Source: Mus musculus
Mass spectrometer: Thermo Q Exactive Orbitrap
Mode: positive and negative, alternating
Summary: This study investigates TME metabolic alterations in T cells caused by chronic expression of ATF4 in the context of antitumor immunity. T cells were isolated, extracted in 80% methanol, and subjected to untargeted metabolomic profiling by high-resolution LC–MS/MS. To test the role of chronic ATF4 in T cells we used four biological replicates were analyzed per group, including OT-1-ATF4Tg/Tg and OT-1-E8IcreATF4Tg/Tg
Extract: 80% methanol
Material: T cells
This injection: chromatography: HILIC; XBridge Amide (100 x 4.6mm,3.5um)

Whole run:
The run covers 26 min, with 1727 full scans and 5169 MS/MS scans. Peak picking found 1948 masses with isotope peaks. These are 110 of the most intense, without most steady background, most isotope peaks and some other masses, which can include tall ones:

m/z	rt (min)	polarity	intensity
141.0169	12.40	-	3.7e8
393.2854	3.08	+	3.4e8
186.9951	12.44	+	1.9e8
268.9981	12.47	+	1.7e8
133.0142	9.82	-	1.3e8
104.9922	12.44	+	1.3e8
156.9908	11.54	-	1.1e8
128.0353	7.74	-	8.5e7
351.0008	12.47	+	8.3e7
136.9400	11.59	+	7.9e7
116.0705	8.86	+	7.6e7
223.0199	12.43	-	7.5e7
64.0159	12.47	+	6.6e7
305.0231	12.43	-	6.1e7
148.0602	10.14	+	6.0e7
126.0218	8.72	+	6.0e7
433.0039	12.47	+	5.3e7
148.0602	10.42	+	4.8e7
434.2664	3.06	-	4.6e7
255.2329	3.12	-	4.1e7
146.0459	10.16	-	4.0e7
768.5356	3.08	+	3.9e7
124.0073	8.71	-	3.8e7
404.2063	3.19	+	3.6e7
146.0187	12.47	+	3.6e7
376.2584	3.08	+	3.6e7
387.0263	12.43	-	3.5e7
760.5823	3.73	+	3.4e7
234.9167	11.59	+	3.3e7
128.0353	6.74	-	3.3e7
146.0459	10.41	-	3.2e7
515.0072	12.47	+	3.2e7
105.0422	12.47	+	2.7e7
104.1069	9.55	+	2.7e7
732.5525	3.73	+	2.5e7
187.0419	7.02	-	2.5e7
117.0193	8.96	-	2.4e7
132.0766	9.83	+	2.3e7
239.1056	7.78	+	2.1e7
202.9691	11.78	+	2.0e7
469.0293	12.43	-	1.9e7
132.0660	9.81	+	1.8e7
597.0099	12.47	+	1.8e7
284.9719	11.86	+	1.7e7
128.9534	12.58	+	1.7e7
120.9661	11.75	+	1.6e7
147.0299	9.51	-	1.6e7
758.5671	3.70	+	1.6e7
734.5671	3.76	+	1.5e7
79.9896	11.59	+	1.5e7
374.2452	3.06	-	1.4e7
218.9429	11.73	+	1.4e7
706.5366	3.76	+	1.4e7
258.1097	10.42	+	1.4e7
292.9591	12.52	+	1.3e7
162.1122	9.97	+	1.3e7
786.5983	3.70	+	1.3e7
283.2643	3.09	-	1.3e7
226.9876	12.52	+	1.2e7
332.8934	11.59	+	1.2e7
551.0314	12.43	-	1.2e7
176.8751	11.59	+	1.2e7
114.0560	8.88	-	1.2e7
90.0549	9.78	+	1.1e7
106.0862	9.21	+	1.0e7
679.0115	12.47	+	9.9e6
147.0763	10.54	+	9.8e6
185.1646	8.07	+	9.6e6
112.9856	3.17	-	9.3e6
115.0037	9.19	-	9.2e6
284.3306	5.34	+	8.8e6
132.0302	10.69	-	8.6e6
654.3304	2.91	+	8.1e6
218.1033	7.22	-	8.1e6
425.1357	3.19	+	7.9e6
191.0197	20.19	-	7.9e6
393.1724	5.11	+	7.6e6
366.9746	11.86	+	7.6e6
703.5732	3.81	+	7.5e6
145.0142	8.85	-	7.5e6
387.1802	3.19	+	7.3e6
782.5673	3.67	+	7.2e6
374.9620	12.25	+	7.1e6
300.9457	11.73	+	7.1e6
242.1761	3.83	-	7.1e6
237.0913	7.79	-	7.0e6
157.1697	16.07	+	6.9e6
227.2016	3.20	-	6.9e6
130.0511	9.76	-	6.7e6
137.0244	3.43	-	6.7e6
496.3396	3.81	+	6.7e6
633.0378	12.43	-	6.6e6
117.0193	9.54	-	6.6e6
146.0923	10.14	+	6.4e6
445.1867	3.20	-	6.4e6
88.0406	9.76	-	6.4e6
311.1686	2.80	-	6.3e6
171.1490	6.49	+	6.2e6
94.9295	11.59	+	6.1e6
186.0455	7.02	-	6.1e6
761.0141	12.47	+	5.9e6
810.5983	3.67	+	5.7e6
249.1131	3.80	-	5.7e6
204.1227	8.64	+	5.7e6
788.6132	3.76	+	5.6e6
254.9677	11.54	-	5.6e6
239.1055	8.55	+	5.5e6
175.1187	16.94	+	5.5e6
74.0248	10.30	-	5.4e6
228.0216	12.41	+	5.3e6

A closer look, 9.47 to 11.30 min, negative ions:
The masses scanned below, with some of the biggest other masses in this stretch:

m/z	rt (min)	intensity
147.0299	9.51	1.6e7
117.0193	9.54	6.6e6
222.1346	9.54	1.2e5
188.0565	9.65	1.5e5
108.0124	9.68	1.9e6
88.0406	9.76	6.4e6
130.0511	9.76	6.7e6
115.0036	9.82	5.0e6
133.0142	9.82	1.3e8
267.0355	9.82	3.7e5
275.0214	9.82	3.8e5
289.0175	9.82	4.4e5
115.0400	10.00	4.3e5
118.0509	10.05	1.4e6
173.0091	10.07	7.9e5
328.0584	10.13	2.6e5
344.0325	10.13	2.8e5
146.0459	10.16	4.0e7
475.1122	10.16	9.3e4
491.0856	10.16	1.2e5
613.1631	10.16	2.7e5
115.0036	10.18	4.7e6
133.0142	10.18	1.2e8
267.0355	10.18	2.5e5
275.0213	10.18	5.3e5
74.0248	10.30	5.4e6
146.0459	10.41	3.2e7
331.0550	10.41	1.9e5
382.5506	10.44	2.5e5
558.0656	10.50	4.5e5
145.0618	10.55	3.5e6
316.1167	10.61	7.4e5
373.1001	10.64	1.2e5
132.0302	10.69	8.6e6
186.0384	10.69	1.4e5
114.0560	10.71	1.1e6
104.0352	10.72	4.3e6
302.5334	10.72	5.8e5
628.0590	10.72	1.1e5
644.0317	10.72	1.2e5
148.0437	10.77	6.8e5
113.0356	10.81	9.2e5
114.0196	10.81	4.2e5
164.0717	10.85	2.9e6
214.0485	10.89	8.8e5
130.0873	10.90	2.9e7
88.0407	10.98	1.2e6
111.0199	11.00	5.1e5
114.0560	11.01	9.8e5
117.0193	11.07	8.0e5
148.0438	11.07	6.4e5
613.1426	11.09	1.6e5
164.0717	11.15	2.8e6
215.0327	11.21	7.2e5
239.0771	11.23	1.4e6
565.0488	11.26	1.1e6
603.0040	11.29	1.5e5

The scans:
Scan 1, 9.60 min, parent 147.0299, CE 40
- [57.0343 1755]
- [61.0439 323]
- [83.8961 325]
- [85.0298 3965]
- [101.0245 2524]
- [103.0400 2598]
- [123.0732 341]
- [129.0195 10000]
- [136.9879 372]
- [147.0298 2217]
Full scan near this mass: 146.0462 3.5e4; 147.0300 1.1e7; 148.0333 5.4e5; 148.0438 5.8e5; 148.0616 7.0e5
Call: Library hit: 2-Hydroxyglutaric acid; C5H8O5; [M-H]-; OC(=O)C(O)CCC(=O)O. The spectrum does not separate it from 3-Hydroxyglutaric acid (O=C(O)CC(O)CC(=O)O).
Fragment ions: 147.0298: C5H7O5- precursor; 129.0195: C5H5O4- (loss of H2O); 103.0400: C4H7O3- (loss of CO2); 101.0245: C4H5O3- (loss of CH2O2); 85.0298: C4H5O2- (loss of CH2O3); 57.0343: C3H5O- (loss of C2H2O4)

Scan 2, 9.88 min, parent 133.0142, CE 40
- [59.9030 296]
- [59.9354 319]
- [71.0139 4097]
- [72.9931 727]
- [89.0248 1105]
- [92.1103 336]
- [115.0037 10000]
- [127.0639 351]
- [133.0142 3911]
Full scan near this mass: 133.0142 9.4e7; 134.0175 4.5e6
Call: The ion is C4H5O5-. Class: Hydroxy acids and derivatives.
Fragment ions: 133.0142: C4H5O5- precursor; 115.0037: C4H3O4- (loss of H2O); 89.0248: C3H5O3- (loss of CO2); 72.9931: C2HO3- (loss of C2H4O2); 71.0139: C3H3O2- (loss of CH2O3)

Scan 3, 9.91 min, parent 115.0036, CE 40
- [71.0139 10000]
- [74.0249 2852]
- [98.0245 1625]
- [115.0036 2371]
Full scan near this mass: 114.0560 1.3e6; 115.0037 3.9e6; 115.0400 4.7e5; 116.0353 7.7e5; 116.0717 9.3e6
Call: Appears at about the same time as scan 2, which has this ion among its fragments, so it may be a piece broken off in the ion source. From this scan alone: C4H3O4-; most likely C4H4O4 as [M-H]-. No structure assigned.
Fragment ions: 115.0036: C4H3O4- precursor; 71.0139: C3H3O2- (loss of CO2)
Chance of each structure for C4H4O4 [M-H]-: Fumaric acid, O=C(O)C=CC(=O)O 45%; 3-hydroxy-4-oxobut-2-enoic acid, O=CC(O)=CC(=O)O 6%; 2-methyl-3-oxooxirane-2-carboxylic acid, CC1(C(=O)O)OC1=O 5%; other 44%

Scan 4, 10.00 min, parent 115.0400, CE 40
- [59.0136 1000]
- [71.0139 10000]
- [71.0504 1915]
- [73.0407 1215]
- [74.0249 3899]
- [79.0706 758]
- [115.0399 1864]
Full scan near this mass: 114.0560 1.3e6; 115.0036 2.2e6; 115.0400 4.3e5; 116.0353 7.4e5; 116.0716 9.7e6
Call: C5H7O3-; most likely C5H8O3 as [M-H]-. No structure assigned.
Fragment ions: 115.0399: C5H7O3- precursor; 71.0504: C4H7O- (loss of CO2); 71.0139: C3H3O2- (loss of C2H4O); 59.0136: C2H3O2- (loss of C3H4O)

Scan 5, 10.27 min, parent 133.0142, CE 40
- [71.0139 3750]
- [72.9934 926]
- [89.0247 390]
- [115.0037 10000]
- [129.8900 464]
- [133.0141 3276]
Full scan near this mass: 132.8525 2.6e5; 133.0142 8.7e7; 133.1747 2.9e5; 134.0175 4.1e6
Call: The ion is C4H5O5-. Class: Hydroxy acids and derivatives.
Fragment ions: 133.0141: C4H5O5- precursor; 115.0037: C4H3O4- (loss of H2O); 72.9934: C2HO3- (loss of C2H4O2); 71.0139: C3H3O2- (loss of CH2O3)

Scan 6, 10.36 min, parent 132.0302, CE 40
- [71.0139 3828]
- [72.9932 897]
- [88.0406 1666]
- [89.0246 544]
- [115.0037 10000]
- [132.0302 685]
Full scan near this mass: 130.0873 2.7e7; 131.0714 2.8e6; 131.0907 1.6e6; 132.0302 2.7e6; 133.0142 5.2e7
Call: C4H7NO4, seen as [M-H]-; assigned to Aspartic acid, NC(CC(=O)O)C(=O)O.
Fragment ions: 132.0302: C4H6NO4- precursor; 115.0037: C4H3O4- (loss of NH3); 89.0246: C3H5O3- (loss of HNCO); 88.0406: C3H6NO2- (loss of CO2); 72.9932: C2HO3- (loss of C2H5NO); 71.0139: C3H3O2- (loss of CH3NO2)
Chance of each structure for C4H7NO4 [M-H]-: Aspartic acid, NC(CC(=O)O)C(=O)O 95%; other 5%

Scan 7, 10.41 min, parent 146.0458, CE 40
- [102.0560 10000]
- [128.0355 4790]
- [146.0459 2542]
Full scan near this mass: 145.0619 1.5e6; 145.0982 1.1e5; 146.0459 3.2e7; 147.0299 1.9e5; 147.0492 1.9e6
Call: The ion is C5H8NO4-.
Fragment ions: 146.0459: C5H8NO4- precursor; 128.0355: C5H6NO3- (loss of H2O); 102.0560: C4H8NO2- (loss of CO2)

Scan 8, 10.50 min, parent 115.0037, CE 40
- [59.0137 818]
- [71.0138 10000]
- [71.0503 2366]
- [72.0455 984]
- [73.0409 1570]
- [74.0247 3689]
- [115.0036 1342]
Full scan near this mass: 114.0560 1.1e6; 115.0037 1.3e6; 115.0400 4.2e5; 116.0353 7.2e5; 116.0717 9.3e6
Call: This mass peaks at the same time as that of scan 5, whose fragments include this mass, so it may be a piece formed before the scan. Without that clue: Tentatively Fumaric acid, O=C(O)C=CC(=O)O (C4H4O4, [M-H]-).
Fragment ions: 115.0036: C4H3O4- precursor; 71.0138: C3H3O2- (loss of CO2); 59.0137: C2H3O2- (loss of C2O2)
Chance of each structure for C4H4O4 [M-H]-: Fumaric acid, O=C(O)C=CC(=O)O 51%; 5,5-dihydroxyfuran-2-one, O=C1C=CC(O)(O)O1 8%; 3-hydroxy-4-oxobut-2-enoic acid, O=CC(O)=CC(=O)O 8%; other 33%

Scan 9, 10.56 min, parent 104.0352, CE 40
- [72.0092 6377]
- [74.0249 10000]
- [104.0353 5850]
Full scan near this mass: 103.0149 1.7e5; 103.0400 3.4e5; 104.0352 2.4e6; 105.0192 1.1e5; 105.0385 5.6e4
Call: [M-H]- of C3H7NO3; a weak lead is SERINE, NC(CO)C(=O)O or something close to it.
Fragment ions: 104.0353: C3H6NO3- precursor; 74.0249: C2H4NO2- (loss of CH2O); 72.0092: C2H2NO2- (loss of CH4O)
Chance of each structure for C3H7NO3 [M-H]-: SERINE, NC(CO)C(=O)O 48%; 2,3-dihydroxypropanamide, NC(=O)C(O)CO 12%; other 40%

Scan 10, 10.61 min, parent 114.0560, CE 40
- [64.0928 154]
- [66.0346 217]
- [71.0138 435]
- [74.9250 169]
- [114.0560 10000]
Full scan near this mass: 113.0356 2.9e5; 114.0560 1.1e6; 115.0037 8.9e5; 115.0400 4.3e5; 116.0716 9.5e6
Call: C5H8NO2-; most likely C5H9NO2 as [M-H]-. No structure assigned.
Fragment ions: 114.0560: C5H8NO2- precursor; 71.0138: C3H3O2- (loss of C2H5N); 66.0346: C4H4N- (loss of CH4O2)

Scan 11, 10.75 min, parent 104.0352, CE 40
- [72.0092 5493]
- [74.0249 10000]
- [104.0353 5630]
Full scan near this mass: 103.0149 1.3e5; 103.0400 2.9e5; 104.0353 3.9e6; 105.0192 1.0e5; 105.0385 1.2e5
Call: C3H6NO3-; most likely C3H7NO3 as [M-H]-. No structure assigned.
Fragment ions: 104.0353: C3H6NO3- precursor; 74.0249: C2H4NO2- (loss of CH2O); 72.0092: C2H2NO2- (loss of CH4O)
Chance of each structure for C3H7NO3 [M-H]-: SERINE, NC(CO)C(=O)O 48%; 2,3-dihydroxypropanamide, NC(=O)C(O)CO 12%; other 40%

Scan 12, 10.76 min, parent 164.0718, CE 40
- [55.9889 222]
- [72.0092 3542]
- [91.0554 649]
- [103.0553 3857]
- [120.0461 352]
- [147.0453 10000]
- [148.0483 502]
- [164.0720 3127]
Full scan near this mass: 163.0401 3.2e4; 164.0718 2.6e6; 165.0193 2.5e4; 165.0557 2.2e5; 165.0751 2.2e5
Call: [M-H]- of C9H11NO2, probably Phenylalanine, NC(Cc1ccccc1)C(=O)O.
Fragment ions: 164.0720: C9H10NO2- precursor; 147.0453: C9H7O2- (loss of NH3); 103.0553: C8H7- (loss of CH3NO2); 91.0554: C7H7- (loss of C2H3NO2); 72.0092: C2H2NO2- (loss of C7H8)
Chance of each structure for C9H11NO2 [M-H]-: Phenylalanine, NC(Cc1ccccc1)C(=O)O 73%; other 27%

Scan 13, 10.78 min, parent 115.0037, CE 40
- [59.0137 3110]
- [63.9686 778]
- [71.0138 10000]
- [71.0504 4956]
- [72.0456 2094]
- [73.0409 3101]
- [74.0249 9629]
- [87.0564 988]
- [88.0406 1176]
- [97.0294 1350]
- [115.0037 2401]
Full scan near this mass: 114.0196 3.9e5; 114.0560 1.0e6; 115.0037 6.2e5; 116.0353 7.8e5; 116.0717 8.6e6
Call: This mass peaks at the same time as that of scan 5, which has this ion among its fragments, so it may be a piece broken off in the ion source. Without that clue: Tentatively Fumaric acid, O=C(O)C=CC(=O)O (C4H4O4, [M-H]-).

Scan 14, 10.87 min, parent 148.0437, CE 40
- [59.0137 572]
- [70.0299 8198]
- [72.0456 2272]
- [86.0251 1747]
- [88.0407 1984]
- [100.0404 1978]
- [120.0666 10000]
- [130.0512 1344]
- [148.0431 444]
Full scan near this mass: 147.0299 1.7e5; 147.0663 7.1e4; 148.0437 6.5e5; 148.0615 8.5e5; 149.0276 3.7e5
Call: The ion is C5H10NO2S-. The spectrum may be mixed.
Fragment ions: 148.0431: C5H10NO2S- precursor; 100.0404: C4H6NO2- (loss of CH4S); 88.0407: C3H6NO2- (loss of C2H4S); 86.0251: C3H4NO2- (loss of C2H6S); 72.0456: C3H6NO- (loss of C2H4OS); 70.0299: C3H4NO- (loss of C2H6OS); 59.0137: C2H3O2- (loss of C3H7NS)

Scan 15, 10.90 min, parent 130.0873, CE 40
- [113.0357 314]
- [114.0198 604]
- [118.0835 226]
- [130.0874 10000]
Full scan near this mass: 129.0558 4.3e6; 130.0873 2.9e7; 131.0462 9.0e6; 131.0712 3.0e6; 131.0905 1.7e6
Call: Tentative composition C6H12NO2-.

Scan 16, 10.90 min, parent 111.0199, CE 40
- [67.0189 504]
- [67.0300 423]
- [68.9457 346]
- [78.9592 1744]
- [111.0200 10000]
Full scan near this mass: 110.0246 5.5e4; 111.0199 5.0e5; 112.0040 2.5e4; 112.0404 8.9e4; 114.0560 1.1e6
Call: The ion is C4H3N2O2-.

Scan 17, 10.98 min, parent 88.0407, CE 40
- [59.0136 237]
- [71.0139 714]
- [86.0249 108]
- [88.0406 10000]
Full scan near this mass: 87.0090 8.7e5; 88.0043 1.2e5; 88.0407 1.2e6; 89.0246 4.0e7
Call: C3H6NO2-; most likely C3H7NO2 as [M-H]-. No structure assigned.
Fragment ions: 88.0406: C3H6NO2- precursor; 71.0139: C3H3O2- (loss of NH3); 59.0136: C2H3O2- (loss of CH3N)
Chance of each structure for C3H7NO2 [M-H]-: Alanine, CC(N)C(=O)O 30%; 1-aminoprop-2-ene-1,2-diol, C=C(O)C(N)O 6%; other 64%

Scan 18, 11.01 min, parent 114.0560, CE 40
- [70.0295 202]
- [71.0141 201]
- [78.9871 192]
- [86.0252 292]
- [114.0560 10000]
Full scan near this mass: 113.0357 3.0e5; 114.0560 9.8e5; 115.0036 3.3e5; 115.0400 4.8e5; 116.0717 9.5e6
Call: C5H8NO2-; most likely C5H9NO2 as [M-H]-. No structure assigned.
Fragment ions: 114.0560: C5H8NO2- precursor; 86.0252: C3H4NO2- (loss of C2H4); 71.0141: C3H3O2- (loss of C2H5N); 70.0295: C3H4NO- (loss of C2H4O)
Chance of each structure for C5H9NO2 [M-H]-: 1,3-dimethylaziridine-2-carboxylic acid, CC1C(C(=O)O)N1C 8%; 4-hydroxy-2-methylpyrrolidin-3-one, CC1NCC(O)C1=O 3%; 1-ethylaziridine-2-carboxylic acid, CCN1CC1C(=O)O 3%; other 86%

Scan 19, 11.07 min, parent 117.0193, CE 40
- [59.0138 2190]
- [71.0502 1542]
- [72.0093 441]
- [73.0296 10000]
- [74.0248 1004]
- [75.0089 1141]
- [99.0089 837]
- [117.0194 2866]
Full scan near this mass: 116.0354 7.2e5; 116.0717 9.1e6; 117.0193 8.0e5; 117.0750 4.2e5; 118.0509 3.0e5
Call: [M-H]- of C4H6O4, probably Succinic acid, O=C(O)CCC(=O)O. The spectrum may be mixed.
Fragment ions: 117.0194: C4H5O4- precursor; 99.0089: C4H3O3- (loss of H2O); 75.0089: C2H3O3- (loss of C2H2O); 73.0296: C3H5O2- (loss of CO2); 59.0138: C2H3O2- acetate or sugar cross-ring ion
Chance of each structure for C4H6O4 [M-H]-: Succinic acid, O=C(O)CCC(=O)O 77%; other 23%

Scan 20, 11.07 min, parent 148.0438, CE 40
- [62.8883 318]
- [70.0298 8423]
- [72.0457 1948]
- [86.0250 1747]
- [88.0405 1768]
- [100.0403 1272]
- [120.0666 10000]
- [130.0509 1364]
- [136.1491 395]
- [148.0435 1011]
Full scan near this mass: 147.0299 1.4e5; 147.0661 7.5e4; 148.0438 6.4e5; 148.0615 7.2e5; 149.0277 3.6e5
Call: The ion is C5H10NO2S-. Class: Carboxylic acids and derivatives. The spectrum may be mixed.
Fragment ions: 148.0435: C5H10NO2S- precursor; 100.0403: C4H6NO2- (loss of CH4S); 88.0405: C3H6NO2- (loss of C2H4S); 86.0250: C3H4NO2- (loss of C2H6S); 72.0457: C3H6NO- (loss of C2H4OS); 70.0298: C3H4NO- (loss of C2H6OS)

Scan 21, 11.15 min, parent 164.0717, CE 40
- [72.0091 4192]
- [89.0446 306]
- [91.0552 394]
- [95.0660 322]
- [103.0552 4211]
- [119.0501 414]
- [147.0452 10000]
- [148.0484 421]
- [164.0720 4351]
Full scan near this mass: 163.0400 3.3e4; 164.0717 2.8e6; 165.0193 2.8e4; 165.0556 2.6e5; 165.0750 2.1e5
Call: [M-H]- of C9H11NO2, probably Phenylalanine, NC(Cc1ccccc1)C(=O)O.
Fragment ions: 164.0720: C9H10NO2- precursor; 147.0452: C9H7O2- (loss of NH3); 119.0501: C8H7O- (loss of CH3NO); 103.0552: C8H7- (loss of CH3NO2); 72.0091: C2H2NO2- (loss of C7H8)
Chance of each structure for C9H11NO2 [M-H]-: Phenylalanine, NC(Cc1ccccc1)C(=O)O 73%; other 27%

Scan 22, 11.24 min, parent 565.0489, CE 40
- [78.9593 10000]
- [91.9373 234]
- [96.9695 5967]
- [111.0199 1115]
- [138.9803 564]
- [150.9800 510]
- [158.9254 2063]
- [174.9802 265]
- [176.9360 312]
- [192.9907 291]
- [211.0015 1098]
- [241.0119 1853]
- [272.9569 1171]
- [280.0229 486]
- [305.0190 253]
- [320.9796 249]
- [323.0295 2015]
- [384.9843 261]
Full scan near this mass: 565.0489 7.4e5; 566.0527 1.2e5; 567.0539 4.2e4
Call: C15H24N2O17P2, seen as [M-H]-. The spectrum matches Uridine diphosphate glucose, Oc1ccn(C2OC(COP(=O)(O)OP(=O)(O)OC3OC(CO)C(O)C(O)C3O)C(O)C2O)c(=O)n1 (MSI level 2). Stereochemistry is not determined.
Fragment ions: 384.9843: C9H11N2O11P2-; 323.0295: C7H17O10P2-; 305.0190: C7H15O9P2-; 280.0229: C8H11NO8P-; 272.9569: C5H7O9P2-; 241.0119: C6H10O8P-; 211.0015: C5H8O7P-; 192.9907: C5H6O6P-; 174.9802: C5H4O5P-; 150.9800: C3H4O5P-; 138.9803: C2H4O5P-; 111.0199: C4H3N2O2-; 96.9695: H2O4P-; 78.9593: O3P-

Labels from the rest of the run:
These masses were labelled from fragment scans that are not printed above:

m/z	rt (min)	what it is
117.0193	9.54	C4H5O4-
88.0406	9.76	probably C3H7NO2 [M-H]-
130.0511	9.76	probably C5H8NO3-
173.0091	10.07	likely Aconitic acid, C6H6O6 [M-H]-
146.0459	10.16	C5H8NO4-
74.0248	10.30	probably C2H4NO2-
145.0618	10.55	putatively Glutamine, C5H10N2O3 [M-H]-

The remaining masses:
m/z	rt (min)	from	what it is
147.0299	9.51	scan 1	putatively 2-Hydroxyglutaric acid or an isomer, C5H8O5 [M-H]-
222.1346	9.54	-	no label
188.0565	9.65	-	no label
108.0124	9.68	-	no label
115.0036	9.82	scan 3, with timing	C4H3O4-, probably an in-source fragment of the molecule that gives 133.0142 (C4H6O5)
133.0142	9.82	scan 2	C4H5O5-, which with 267.0355, 289.0175 and 115.0036 fits [M-H]- of C4H6O5
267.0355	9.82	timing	probably [2M-H]- of the molecule that gives 133.0142 (C4H6O5)
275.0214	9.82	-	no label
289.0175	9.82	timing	probably [2M+Na-2H]- of the molecule that gives 133.0142 (C4H6O5)
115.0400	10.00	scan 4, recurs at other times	probably C5H8O3 [M-H]- (perhaps background, or a peak's tail)
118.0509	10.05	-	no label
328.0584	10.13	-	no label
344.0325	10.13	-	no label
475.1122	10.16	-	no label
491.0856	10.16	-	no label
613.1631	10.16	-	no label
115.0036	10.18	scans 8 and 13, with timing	tentatively Fumaric acid, C4H4O4 [M-H]-, though it may just be an in-source fragment of the molecule that gives 133.0142 (C4H5O5-)
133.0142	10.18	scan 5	C4H5O5-
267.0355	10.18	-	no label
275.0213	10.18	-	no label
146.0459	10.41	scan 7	C5H8NO4-
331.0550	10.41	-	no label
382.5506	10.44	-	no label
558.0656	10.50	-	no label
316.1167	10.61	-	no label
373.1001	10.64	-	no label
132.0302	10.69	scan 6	Aspartic acid, C4H7NO4 [M-H]-
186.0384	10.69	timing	probably [M-H+CH3COONa]- of the molecule that gives 104.0352 (tentatively SERINE or an isomer)
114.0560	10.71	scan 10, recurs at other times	probably C5H9NO2 [M-H]- (perhaps background, or a peak's tail)
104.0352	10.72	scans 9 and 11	tentatively SERINE or an isomer, C3H7NO3 [M-H]-
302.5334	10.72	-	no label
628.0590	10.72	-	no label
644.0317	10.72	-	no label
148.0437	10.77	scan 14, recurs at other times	C5H10NO2S- (the spectrum may be mixed) (perhaps background, or a peak's tail)
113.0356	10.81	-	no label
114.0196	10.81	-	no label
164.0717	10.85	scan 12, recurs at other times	likely Phenylalanine, C9H11NO2 [M-H]- (perhaps background, or a peak's tail)
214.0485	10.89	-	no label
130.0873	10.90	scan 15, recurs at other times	tentatively C6H12NO2- (perhaps background, or a peak's tail)
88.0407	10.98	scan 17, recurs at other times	probably C3H7NO2 [M-H]- (perhaps background, or a peak's tail)
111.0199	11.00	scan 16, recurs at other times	probably C4H3N2O2- (perhaps background, or a peak's tail)
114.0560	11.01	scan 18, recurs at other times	probably C5H9NO2 [M-H]- (perhaps background, or a peak's tail)
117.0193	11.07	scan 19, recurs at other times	likely Succinic acid, C4H6O4 [M-H]- (the spectrum may be mixed) (perhaps background, or a peak's tail)
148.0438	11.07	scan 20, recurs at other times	C5H10NO2S- (the spectrum may be mixed) (perhaps background, or a peak's tail)
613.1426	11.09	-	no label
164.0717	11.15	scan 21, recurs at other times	likely Phenylalanine, C9H11NO2 [M-H]- (perhaps background, or a peak's tail)
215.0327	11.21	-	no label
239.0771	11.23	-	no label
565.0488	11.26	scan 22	putatively Uridine diphosphate glucose or an isomer, C15H24N2O17P2 [M-H]-
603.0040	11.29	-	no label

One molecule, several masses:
- At 9.82 min, 4 masses probably come from one molecule, C4H6O5: 133.0142 [M-H]-, 267.0355 [2M-H]-, 289.0175 [2M+Na-2H]- and 115.0036 fragment.
- At 10.72 min, 2 masses probably come from one molecule, tentatively SERINE or an isomer (C3H7NO3): 104.0352 [M-H]- and 186.0384 [M-H+CH3COONa]-.